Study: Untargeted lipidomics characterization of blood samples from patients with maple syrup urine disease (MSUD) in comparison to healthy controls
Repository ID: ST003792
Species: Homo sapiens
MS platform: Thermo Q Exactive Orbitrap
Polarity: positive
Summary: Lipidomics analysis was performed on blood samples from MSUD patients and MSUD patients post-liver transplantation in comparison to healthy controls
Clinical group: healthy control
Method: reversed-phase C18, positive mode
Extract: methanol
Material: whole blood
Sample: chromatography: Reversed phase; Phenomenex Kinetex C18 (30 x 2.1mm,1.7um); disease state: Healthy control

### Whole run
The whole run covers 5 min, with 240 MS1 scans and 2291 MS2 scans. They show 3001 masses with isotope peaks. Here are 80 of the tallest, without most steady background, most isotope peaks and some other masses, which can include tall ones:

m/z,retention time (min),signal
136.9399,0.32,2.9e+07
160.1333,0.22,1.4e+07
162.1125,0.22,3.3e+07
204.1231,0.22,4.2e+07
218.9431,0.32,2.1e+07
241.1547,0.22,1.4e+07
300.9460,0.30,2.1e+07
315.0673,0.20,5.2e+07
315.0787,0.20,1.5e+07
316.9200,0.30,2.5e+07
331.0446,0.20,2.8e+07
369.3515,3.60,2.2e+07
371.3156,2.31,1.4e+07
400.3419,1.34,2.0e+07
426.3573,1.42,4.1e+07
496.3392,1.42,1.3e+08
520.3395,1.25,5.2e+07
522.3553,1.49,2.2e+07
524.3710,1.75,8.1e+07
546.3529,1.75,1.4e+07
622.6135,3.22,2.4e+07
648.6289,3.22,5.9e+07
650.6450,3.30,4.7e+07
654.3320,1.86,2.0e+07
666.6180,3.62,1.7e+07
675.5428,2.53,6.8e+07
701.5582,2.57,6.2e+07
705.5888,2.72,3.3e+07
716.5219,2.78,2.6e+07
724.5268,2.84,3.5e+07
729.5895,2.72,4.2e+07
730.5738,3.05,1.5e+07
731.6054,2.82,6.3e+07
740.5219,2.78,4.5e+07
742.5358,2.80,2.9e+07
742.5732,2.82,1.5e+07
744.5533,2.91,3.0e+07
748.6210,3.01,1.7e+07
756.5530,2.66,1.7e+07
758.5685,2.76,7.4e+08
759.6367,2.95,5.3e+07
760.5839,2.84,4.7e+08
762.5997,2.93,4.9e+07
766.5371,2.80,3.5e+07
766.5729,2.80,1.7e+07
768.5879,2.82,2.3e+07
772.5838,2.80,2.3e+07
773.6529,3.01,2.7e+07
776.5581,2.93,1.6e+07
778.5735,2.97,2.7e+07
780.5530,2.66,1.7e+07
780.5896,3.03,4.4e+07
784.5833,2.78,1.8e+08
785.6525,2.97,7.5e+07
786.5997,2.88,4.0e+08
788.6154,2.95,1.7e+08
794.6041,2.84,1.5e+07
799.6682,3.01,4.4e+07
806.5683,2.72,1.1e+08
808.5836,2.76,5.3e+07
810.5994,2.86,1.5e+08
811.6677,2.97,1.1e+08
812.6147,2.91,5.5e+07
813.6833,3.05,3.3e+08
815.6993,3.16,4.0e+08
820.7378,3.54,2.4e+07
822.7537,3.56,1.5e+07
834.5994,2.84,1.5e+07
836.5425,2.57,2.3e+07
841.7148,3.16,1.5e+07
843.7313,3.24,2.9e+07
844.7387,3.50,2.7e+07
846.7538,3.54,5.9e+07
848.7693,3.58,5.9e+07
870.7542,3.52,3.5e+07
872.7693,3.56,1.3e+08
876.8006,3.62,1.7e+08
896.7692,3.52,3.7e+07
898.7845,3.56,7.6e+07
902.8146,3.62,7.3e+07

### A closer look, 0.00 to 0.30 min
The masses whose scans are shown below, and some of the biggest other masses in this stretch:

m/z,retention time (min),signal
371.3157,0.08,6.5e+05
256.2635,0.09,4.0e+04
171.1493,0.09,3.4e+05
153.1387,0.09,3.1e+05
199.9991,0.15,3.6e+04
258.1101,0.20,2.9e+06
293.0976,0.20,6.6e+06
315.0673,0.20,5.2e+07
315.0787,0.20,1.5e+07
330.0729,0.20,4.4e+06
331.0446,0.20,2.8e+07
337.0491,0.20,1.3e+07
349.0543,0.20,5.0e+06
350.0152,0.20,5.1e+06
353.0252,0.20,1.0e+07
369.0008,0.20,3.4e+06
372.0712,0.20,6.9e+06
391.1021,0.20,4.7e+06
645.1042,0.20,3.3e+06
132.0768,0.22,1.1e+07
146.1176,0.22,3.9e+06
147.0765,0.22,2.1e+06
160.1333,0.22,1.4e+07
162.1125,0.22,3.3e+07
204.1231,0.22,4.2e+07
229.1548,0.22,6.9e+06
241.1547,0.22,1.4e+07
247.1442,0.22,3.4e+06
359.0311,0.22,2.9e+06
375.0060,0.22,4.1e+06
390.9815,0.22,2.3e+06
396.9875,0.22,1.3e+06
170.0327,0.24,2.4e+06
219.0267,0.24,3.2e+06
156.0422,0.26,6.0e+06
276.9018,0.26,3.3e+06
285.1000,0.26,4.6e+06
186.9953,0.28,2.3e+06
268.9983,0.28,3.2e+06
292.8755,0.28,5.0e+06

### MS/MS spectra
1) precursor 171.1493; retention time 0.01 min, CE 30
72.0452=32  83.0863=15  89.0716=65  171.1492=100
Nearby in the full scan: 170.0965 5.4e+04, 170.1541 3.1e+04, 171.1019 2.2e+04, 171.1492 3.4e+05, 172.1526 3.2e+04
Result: Likely formula C9H18N2O ([M+H]+, ion C9H19N2O+).
Annotated peaks: 72.0452 C3H6NO+ loss of C6H13N | 83.0863 C6H11+ loss of C3H8N2O | 89.0716 C3H9N2O+ loss of C6H10 | 171.1492 C9H19N2O+ (precursor)
Possible structures for C9H18N2O [M+H]+ (probability): 3-Cyclohexyl-1,1-dimethylurea, CN(C)C(=O)NC1CCCCC1 28% | something else 72%

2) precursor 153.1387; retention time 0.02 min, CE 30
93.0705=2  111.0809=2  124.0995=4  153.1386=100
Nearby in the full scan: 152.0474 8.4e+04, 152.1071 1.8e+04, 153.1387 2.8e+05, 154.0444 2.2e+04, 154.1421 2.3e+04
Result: The ion is C9H17N2+.
Annotated peaks: 93.0705 C7H9+ loss of C2H8N2 | 153.1386 C9H17N2+ (precursor)

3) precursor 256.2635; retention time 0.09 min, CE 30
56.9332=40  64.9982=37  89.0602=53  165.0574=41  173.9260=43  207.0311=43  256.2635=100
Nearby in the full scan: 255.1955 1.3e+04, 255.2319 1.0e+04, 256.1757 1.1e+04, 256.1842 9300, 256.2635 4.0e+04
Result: Best ion formula, uncertain: C16H34NO+. Much of the strong signal is not assigned to this ion.

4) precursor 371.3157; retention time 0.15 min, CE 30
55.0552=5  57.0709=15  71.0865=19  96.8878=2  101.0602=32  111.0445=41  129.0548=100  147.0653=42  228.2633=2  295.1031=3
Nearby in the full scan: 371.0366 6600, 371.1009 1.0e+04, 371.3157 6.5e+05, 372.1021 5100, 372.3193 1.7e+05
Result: Di(2-ethylhexyl) adipate, C22H42O4, [M+H]+, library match (level 2). SMILES CCCCC(CC)COC(=O)CCCCC(=O)OCC(CC)CCCC.
Annotated peaks: 55.0552 C4H7+ | 57.0709 C4H9+ | 71.0865 C5H11+ | 101.0602 C5H9O2+ | 111.0445 C6H7O2+ | 129.0548 C6H9O3+ | 147.0653 C6H11O4+

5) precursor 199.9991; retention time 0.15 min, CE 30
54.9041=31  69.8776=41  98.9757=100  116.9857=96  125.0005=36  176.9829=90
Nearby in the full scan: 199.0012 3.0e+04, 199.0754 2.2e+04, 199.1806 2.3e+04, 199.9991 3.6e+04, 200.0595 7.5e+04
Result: Reads as inorganic or metal-containing ion. The spectrum may be mixed.

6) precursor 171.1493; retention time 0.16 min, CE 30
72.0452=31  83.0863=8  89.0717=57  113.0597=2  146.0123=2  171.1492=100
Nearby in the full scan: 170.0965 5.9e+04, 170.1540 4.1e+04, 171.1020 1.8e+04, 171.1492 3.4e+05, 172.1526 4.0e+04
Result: Likely formula C9H18N2O ([M+H]+, ion C9H19N2O+).
Annotated peaks: 72.0452 C3H6NO+ loss of C6H13N | 83.0863 C6H11+ loss of C3H8N2O | 89.0717 C3H9N2O+ loss of C6H10 | 171.1492 C9H19N2O+ (precursor)
Possible structures for C9H18N2O [M+H]+ (probability): 3-Cyclohexyl-1,1-dimethylurea, CN(C)C(=O)NC1CCCCC1 28% | something else 72%

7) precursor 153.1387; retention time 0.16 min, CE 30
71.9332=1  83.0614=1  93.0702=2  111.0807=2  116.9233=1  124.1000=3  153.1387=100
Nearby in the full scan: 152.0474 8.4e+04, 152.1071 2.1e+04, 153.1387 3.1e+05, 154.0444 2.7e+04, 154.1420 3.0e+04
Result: The ion is C9H17N2+.
Annotated peaks: 83.0614 C4H7N2+ loss of C5H10 | 93.0702 C7H9+ loss of C2H8N2 | 153.1387 C9H17N2+ (precursor)

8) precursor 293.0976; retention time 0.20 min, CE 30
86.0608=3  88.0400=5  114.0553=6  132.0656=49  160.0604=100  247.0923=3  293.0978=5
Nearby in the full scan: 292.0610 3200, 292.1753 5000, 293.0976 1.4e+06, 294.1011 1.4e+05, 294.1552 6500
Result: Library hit: EDTA; C10H16N2O8; [M+H]+; O=C(O)CN(CCN(CC(=O)O)CC(=O)O)CC(=O)O. Regioisomers cannot be ruled out by MS2.
Annotated peaks: 86.0608 C4H8NO+ | 88.0400 C3H6NO2+ | 114.0553 C5H8NO2+ loss of C5H9NO6 | 132.0656 C5H10NO3+ loss of C5H7NO5 | 160.0604 C6H10NO4+ loss of C4H7NO4 | 293.0978 C10H17N2O8+ (precursor)

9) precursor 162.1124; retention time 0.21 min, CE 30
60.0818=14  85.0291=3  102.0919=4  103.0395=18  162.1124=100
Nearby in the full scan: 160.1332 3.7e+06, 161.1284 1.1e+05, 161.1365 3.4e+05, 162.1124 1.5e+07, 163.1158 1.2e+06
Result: The ion is C7H16NO3+.
Annotated peaks: 60.0818 C3H10N+ loss of C4H6O3 | 85.0291 C4H5O2+ | 102.0919 C5H12NO+ loss of C2H4O2 | 103.0395 C4H7O3+ loss of C3H9N | 162.1124 C7H16NO3+ (precursor)

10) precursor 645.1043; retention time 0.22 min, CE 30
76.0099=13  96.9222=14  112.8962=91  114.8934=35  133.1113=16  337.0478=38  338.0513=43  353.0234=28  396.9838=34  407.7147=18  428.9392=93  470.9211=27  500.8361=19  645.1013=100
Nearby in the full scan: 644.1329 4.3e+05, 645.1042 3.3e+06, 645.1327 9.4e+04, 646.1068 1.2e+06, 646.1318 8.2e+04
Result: Reads as inorganic or metal-containing ion.

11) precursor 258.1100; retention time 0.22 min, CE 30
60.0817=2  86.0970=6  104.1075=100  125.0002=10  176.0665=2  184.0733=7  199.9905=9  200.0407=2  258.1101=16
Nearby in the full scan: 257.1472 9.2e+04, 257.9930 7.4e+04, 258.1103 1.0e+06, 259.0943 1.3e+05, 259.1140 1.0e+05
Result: Level 2: Glycero-3-phosphocholine | C8H21NO6P | [M]+ | C[N+](C)(C)CCOP(=O)(O)OCC(O)CO.
Annotated peaks: 60.0817 C3H10N+ loss of C5H11O6P | 86.0970 C5H12N+ loss of C3H9O6P | 104.1075 C5H14NO+ loss of C3H7O5P | 125.0002 C2H6O4P+ loss of C6H15NO2 | 258.1101 C8H21NO6P+ (precursor)

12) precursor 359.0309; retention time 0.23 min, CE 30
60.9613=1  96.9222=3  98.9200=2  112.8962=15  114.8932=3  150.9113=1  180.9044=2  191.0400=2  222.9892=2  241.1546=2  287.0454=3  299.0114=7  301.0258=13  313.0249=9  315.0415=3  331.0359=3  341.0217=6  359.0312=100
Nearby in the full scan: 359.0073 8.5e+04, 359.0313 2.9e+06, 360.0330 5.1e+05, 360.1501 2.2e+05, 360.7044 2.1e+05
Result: Reads as inorganic or metal-containing ion. A better scan would help confirm this.

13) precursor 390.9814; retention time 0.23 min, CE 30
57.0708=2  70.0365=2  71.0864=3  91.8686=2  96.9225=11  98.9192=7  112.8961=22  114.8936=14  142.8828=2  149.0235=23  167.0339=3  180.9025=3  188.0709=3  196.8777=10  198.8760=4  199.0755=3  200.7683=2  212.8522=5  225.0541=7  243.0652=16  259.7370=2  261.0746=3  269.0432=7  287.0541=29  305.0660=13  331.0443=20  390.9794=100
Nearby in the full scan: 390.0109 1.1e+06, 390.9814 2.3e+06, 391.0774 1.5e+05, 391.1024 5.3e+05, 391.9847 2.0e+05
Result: No confident formula. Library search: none.

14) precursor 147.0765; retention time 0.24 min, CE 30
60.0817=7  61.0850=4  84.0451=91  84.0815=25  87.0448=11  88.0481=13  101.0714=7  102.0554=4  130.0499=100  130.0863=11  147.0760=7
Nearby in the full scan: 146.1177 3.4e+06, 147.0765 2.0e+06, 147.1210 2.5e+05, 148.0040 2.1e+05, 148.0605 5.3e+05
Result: Level 2: Glutamine | C5H10N2O3 | [M+H]+ | NC(=O)CCC(N)C(=O)O.
Annotated peaks: 84.0451 C4H6NO+ loss of CH5NO2 | 101.0714 C4H9N2O+ loss of CH2O2 | 102.0554 C4H8NO2+ loss of CH3NO | 130.0499 C5H8NO3+ loss of NH3 | 147.0760 C5H11N2O3+ (precursor)

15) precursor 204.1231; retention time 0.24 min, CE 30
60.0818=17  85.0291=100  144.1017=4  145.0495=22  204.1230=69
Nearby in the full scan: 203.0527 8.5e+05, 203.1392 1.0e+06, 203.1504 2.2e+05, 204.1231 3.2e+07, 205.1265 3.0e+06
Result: The ion is C9H18NO4+.
Annotated peaks: 60.0818 C3H10N+ loss of C6H8O4 | 85.0291 C4H5O2+ loss of C5H13NO2 | 145.0495 C6H9O4+ loss of C3H9N | 204.1230 C9H18NO4+ (precursor)

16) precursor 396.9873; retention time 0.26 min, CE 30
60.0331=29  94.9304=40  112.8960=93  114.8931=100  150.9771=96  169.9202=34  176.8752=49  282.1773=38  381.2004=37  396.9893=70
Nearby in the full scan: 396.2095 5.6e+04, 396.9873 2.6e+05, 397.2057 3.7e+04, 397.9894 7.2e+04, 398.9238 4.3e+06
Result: Reads as inorganic or metal-containing ion.

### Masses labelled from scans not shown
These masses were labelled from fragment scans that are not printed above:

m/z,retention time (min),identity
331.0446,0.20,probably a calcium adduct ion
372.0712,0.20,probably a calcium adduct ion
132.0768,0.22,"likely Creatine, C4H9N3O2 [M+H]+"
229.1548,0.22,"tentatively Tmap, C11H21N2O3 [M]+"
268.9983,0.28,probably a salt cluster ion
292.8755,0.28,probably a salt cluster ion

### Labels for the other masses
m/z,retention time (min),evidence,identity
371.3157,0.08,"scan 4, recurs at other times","putatively Di(2-ethylhexyl) adipate, C22H42O4 [M+H]+, usually a lab contaminant (perhaps background, or a peak's tail)"
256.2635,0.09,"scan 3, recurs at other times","tentatively C16H34NO+ (the spectrum may be mixed) (perhaps background, or a peak's tail)"
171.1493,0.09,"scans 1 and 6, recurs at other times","probably C9H18N2O [M+H]+ (perhaps background, or a peak's tail)"
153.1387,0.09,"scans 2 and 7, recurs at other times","C9H17N2+ (perhaps background, or a peak's tail)"
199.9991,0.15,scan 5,probably an inorganic or metal-containing ion
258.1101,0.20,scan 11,"putatively Glycero-3-phosphocholine, C8H21NO6P [M]+"
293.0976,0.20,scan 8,"putatively EDTA, C10H16N2O8 [M+H]+, usually a lab contaminant"
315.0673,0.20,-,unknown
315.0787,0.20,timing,"probably [M+Na]+ of the molecule that gives 293.0976 (putatively EDTA), usually a lab contaminant"
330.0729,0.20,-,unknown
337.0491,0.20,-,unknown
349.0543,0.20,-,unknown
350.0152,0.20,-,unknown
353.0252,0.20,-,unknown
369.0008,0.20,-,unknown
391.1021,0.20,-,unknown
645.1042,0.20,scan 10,probably an inorganic or metal-containing ion
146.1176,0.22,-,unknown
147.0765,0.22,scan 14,"putatively Glutamine, C5H10N2O3 [M+H]+"
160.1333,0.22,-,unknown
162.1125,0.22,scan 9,C7H16NO3+
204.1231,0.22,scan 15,C9H18NO4+
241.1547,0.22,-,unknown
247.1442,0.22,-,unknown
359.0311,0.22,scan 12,probably an inorganic or metal-containing ion
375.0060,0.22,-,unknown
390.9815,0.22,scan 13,unknown
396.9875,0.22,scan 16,probably an inorganic or metal-containing ion
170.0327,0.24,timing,probably [M+K]+ of the molecule that gives 132.0768 (likely Creatine)
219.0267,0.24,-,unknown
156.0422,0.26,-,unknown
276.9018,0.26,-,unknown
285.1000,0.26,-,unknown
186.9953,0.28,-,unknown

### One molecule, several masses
- At 0.20 min, 2 masses probably come from one molecule, putatively EDTA (C10H16N2O8), usually a lab contaminant: 293.0976 [M+H]+ and 315.0787 [M+Na]+.
- At 0.22 min, 2 masses probably come from one molecule, likely Creatine (C4H9N3O2): 132.0768 [M+H]+ and 170.0327 [M+K]+.